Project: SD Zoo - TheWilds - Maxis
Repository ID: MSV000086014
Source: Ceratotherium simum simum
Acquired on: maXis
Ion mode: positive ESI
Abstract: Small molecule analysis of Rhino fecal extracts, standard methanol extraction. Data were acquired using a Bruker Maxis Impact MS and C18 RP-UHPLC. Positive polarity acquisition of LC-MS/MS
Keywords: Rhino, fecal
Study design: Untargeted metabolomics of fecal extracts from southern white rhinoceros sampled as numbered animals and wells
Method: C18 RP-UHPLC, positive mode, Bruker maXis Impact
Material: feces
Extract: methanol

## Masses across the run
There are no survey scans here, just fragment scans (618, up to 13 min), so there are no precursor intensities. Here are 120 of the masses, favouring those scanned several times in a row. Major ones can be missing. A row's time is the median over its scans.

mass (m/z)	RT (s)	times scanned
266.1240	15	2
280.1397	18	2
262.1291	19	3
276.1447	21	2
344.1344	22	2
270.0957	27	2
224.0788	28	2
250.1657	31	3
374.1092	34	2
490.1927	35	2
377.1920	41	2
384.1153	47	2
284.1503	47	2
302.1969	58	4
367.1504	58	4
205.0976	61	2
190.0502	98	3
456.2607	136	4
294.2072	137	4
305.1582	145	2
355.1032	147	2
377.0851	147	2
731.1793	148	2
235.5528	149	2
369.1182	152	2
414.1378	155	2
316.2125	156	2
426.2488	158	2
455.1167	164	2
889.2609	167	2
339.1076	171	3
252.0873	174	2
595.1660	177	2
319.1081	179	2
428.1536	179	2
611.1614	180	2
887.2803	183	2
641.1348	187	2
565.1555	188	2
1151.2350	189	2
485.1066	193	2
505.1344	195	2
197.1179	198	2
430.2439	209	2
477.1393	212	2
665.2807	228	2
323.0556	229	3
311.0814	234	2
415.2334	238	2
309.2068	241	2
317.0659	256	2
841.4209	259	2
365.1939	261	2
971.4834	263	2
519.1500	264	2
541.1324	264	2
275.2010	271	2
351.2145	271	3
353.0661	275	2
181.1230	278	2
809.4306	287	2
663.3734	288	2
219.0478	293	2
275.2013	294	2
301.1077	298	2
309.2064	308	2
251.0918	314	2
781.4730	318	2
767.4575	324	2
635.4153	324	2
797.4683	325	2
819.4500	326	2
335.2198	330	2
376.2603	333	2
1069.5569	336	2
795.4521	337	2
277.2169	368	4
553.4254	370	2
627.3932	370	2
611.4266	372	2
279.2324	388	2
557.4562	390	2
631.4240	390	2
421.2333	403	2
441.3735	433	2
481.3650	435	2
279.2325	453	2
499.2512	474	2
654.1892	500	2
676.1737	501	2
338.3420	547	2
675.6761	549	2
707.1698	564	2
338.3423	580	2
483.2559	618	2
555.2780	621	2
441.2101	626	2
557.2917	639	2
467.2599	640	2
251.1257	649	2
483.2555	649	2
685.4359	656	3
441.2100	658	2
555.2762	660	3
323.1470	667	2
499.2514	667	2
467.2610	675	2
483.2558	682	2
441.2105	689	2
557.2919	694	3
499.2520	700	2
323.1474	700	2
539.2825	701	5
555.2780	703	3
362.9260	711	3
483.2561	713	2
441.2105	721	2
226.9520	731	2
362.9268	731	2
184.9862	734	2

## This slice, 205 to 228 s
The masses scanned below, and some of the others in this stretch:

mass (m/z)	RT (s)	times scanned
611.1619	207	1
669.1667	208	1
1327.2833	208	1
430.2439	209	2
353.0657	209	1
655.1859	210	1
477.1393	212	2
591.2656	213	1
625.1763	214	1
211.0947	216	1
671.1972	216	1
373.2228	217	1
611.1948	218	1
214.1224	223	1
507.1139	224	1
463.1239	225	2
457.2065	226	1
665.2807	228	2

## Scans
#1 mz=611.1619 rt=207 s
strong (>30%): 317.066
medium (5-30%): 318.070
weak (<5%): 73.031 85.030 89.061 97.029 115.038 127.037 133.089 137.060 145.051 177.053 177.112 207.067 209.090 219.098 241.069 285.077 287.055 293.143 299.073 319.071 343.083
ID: Composition C27H31O16+; not identified further. Class: Flavonoids.
Assigned peaks:
  m/z 317.066 C16H13O7+

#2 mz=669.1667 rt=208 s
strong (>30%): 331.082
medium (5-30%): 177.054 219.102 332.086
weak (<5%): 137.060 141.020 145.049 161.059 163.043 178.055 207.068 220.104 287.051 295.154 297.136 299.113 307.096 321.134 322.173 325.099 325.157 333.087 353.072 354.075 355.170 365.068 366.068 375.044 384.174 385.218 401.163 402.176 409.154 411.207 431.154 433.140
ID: Ion C29H33O18+, likely [M+H]+ of C29H32O18; structure open. Class: Flavonoids.
Assigned peaks:
  m/z 219.102 C13H15O3+
  m/z 331.082 C17H15O7+
  m/z 365.068 C20H13O7+
  m/z 375.044 C10H15O15+

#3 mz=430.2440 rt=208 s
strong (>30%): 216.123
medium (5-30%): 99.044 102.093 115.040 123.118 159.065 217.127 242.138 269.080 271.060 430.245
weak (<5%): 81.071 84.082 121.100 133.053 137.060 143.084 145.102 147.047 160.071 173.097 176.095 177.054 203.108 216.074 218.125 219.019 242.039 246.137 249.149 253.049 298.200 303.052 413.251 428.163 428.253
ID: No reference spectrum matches. No confident formula. By mass alone: 123.118 C9H15+, 115.040 C5H7O3+.

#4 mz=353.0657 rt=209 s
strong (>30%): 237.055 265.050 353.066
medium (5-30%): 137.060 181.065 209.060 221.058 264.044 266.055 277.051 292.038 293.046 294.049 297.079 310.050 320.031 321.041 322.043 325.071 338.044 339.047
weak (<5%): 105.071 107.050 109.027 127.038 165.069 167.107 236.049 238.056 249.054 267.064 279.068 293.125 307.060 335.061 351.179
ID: Ion C19H13O7+, likely [M+H]+ of C19H12O7; structure open.
Assigned peaks:
  m/z 181.065 C13H9O+ (loss of C6H4O6)
  m/z 209.060 C14H9O2+ (loss of C5H4O5)
  m/z 237.055 C15H9O3+ (loss of C4H4O4)
  m/z 265.050 C16H9O4+ (loss of C3H4O3)
  m/z 277.051 C17H9O4+ (loss of C2H4O3)
  m/z 279.068 C17H11O4+ (loss of C2H2O3)
  m/z 293.046 C17H9O5+ (loss of C2H4O2)
  m/z 297.079 C17H13O5+ (loss of C2O2)
  m/z 310.050 C17H10O6+•
  m/z 338.044 C18H10O7+•
  m/z 353.066 C19H13O7+ (precursor)

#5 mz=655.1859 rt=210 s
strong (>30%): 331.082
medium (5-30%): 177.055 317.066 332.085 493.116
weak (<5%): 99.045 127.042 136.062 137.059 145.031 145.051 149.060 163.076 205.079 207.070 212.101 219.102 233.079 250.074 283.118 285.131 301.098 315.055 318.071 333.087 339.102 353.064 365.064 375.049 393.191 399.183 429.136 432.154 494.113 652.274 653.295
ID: Composition C29H35O17+; not identified further.
Assigned peaks:
  m/z 177.055 C10H9O3+
  m/z 331.082 C17H15O7+
  m/z 493.116 C26H21O10+

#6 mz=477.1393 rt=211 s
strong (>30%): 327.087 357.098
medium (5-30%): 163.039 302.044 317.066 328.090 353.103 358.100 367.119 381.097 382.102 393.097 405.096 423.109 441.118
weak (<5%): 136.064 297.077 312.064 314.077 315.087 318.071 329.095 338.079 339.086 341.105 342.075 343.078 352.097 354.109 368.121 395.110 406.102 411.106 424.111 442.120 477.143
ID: [M+H]+ of C23H24O11; probably COc1cc(-c2cc(=O)c3c(O)c(C4OC(CO)C(O)C(O)C4O)c(OC)cc3o2)ccc1O or a near isomer.
Assigned peaks:
  m/z 163.039 C9H7O3+
  m/z 297.077 C17H13O5+ (loss of C6H12O6)
  m/z 317.066 C16H13O7+ (loss of C7H12O4)
  m/z 327.087 C18H15O6+ (loss of C5H10O5)
  m/z 353.103 C20H17O6+ (loss of C3H8O5)
  m/z 357.098 C19H17O7+ (loss of C4H8O4)
  m/z 367.119 C21H19O6+ (loss of C2H6O5)
  m/z 381.097 C21H17O7+
  m/z 393.097 C22H17O7+
  m/z 423.109 C23H19O8+ (loss of 3 H2O)
  m/z 477.143 C23H25O11+ (precursor)

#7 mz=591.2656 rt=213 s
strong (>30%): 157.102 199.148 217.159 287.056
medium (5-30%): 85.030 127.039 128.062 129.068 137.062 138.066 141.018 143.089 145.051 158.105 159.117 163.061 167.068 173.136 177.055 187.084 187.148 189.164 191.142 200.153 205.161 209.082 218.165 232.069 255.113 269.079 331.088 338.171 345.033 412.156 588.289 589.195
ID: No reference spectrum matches. No confident formula. By mass alone: 157.102 C12H13+, 85.030 C4H5O2+.

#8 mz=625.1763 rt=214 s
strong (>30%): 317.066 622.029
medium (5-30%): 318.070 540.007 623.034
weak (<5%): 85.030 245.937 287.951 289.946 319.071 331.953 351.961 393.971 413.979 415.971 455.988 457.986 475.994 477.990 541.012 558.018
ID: Composition C28H33O16+; not identified further. Some main peaks are unassigned, so the spectrum may be mixed.

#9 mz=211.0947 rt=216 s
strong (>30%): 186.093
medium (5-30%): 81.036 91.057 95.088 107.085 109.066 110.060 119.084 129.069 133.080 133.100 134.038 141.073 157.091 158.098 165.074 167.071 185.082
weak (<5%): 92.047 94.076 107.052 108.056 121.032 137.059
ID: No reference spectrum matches. No confident formula. By mass alone: 107.085 C8H11+.

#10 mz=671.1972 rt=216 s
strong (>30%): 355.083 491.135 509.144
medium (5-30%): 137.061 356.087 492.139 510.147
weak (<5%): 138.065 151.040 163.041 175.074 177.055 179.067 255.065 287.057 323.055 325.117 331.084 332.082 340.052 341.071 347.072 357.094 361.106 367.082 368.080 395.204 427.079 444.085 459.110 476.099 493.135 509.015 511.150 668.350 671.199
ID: Composition C33H35O15+; not identified further.
Assigned peaks:
  m/z 137.061 C8H9O2+
  m/z 355.083 C19H15O7+
  m/z 491.135 C27H23O9+ (loss of C6H12O6)
  m/z 671.199 C33H35O15+ (precursor)

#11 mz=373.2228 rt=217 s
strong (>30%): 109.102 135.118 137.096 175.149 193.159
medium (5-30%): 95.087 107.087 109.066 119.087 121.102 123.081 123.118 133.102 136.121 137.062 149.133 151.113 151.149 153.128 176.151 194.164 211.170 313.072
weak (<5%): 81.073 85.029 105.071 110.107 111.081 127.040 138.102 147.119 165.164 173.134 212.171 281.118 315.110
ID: Ion C19H33O7+, likely [M+H]+ of C19H32O7; structure open. Class: Fatty Acyls.
Structure candidates for C19H32O7 [M+H]+, most likely first:
  CC1=CC(=O)CC(C)(C)C1CCC(C)OC1OC(CO)C(O)C(O)C1O (0.12)
  other (0.88)
Assigned peaks:
  m/z 85.029 C4H5O2+
  m/z 95.087 C7H11+
  m/z 105.071 C8H9+
  m/z 107.087 C8H11+
  m/z 109.066 C7H9O+
  m/z 109.102 C8H13+
  m/z 119.087 C9H11+
  m/z 121.102 C9H13+
  m/z 123.081 C8H11O+
  m/z 123.118 C9H15+
  m/z 133.102 C10H13+
  m/z 135.118 C10H15+
  m/z 137.062 C8H9O2+
  m/z 137.096 C9H13O+
  m/z 149.133 C11H17+
  m/z 151.113 C10H15O+
  m/z 151.149 C11H19+
  m/z 153.128 C10H17O+
  m/z 165.164 C12H21+
  m/z 175.149 C13H19+ (loss of C6H14O7)
  m/z 193.159 C13H21O+ (loss of C6H12O6)
  m/z 211.170 C13H23O2+ (loss of C6H10O5)

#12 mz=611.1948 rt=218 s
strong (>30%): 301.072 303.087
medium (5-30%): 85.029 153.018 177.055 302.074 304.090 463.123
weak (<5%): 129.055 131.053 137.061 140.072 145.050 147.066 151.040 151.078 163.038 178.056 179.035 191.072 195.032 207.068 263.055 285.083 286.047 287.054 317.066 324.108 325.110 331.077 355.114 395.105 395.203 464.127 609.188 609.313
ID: [M+H]+ of C28H34O15; probably Hesperidin, COc1ccc(C2CC(=O)c3c(O)cc(OC4OC(COC5OC(C)C(O)C(O)C5O)C(O)C(O)C4O)cc3O2)cc1O or a near isomer.
Structure candidates for C28H34O15 [M+H]+, most likely first:
  Hesperidin, COc1ccc(C2CC(=O)c3c(O)cc(OC4OC(COC5OC(C)C(O)C(O)C5O)C(O)C(O)C4O)cc3O2)cc1O (0.42)
  Neohesperidin, COc1ccc(C2CC(=O)c3c(O)cc(OC4OC(CO)C(O)C(O)C4OC4OC(C)C(O)C(O)C4O)cc3O2)cc1O (0.11)
  other (0.47)
Assigned peaks:
  m/z 85.029 C4H5O2+
  m/z 153.018 C7H5O4+
  m/z 177.055 C10H9O3+
  m/z 301.072 C16H13O6+
  m/z 303.087 C16H15O6+

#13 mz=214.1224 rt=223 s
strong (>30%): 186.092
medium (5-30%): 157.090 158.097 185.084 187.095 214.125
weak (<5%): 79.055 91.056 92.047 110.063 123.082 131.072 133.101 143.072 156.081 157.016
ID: Best ion formula, uncertain: C14H16NO+. The call may need more than this one scan.
Assigned peaks:
  m/z 79.055 C6H7+ (loss of C8H9NO)
  m/z 157.090 C11H11N+•
  m/z 158.097 C11H12N+ (loss of C3H4O)
  m/z 186.092 C12H12NO+ (loss of C2H4)
  m/z 214.125 C14H16NO+ (precursor)

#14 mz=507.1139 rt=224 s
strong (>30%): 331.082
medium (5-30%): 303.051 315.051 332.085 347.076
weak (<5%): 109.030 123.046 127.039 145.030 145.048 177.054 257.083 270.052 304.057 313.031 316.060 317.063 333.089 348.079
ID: [M+H]+ of C23H22O13; probably 7-GlcA tricin, COc1cc(-c2cc(=O)c3c(O)cc(OC4OC(C(=O)O)C(O)C(O)C4O)cc3o2)cc(OC)c1O or a near isomer. Class: Flavonoids.
Structure candidates for C23H22O13 [M+H]+, most likely first:
  7-GlcA tricin, COc1cc(-c2cc(=O)c3c(O)cc(OC4OC(C(=O)O)C(O)C(O)C4O)cc3o2)cc(OC)c1O (0.32)
  COc1cc(-c2cc(=O)c3c(O)cc(OC4OC(C(=O)O)C(O)C(O)C4O)cc3o2)cc(O)c1OC (0.03)
  other (0.65)
Assigned peaks:
  m/z 303.051 C15H11O7+
  m/z 315.051 C16H11O7+ (loss of C7H12O6)
  m/z 331.082 C17H15O7+ (loss of C6H8O6)

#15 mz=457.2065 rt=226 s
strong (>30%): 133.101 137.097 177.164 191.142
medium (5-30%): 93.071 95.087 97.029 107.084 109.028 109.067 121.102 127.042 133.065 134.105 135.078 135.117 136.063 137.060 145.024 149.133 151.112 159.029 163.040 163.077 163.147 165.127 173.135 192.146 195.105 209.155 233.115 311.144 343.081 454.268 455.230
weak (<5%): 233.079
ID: Ion C22H33O10+, likely [M+H]+ of C22H32O10; structure open.
Structure candidates for C22H32O10 [M+H]+, most likely first:
  CC1=CC(=O)CC(C)(C)C1C=CC(C)OC1OC(COC(=O)CC(=O)O)C(O)C(O)C1O (in silico) (0.22)
  other (0.78)
Assigned peaks:
  m/z 93.071 C7H9+
  m/z 95.087 C7H11+
  m/z 97.029 C5H5O2+
  m/z 121.102 C9H13+
  m/z 133.065 C9H9O+
  m/z 133.101 C10H13+
  m/z 135.117 C10H15+
  m/z 137.097 C9H13O+
  m/z 149.133 C11H17+
  m/z 151.112 C10H15O+
  m/z 159.029 C6H7O5+
  m/z 163.040 C9H7O3+
  m/z 163.077 C10H11O2+
  m/z 177.164 C13H21+
  m/z 209.155 C13H21O2+

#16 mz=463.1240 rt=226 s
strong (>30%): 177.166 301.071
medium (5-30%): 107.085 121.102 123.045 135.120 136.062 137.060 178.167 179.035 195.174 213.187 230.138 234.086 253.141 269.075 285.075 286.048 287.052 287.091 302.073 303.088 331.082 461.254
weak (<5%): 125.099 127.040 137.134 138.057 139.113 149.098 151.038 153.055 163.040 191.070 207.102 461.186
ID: Composition C22H23O11+; not identified further. Class: Flavonoids.
Assigned peaks:
  m/z 121.102 C9H13+
  m/z 123.045 C7H7O2+
  m/z 127.040 C6H7O3+
  m/z 137.060 C8H9O2+
  m/z 137.134 C10H17+
  m/z 139.113 C9H15O+
  m/z 149.098 C10H13O+
  m/z 153.055 C8H9O3+
  m/z 163.040 C9H7O3+
  m/z 179.035 C9H7O4+
  m/z 286.048 C15H10O6+•
  m/z 301.071 C16H13O6+ (loss of C6H10O5)
  m/z 303.088 C16H15O6+ (loss of C6H8O5)
  m/z 331.082 C17H15O7+ (loss of C5H8O4)

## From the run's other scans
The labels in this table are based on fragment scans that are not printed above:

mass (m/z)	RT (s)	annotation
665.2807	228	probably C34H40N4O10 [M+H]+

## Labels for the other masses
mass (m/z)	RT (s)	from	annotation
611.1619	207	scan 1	C27H31O16+
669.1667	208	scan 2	probably C29H32O18 [M+H]+
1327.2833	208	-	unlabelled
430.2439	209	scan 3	unlabelled
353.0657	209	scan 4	probably C19H12O7 [M+H]+
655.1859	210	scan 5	C29H35O17+
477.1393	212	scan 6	likely COc1cc(-c2cc(=O)c3c(O)c(C4OC(CO)C(O)C(O)C4O)c(OC)cc3o2)ccc1O or an isomer, C23H24O11 [M+H]+
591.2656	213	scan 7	unlabelled
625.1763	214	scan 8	probably C28H33O16+ (the spectrum may be mixed)
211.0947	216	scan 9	unlabelled
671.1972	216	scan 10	C33H35O15+
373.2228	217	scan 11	probably C19H32O7 [M+H]+
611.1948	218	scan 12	likely Hesperidin or an isomer, C28H34O15 [M+H]+
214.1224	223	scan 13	tentatively C14H16NO+
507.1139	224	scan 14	likely 7-GlcA tricin or an isomer, C23H22O13 [M+H]+
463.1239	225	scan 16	C22H23O11+
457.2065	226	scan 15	probably C22H32O10 [M+H]+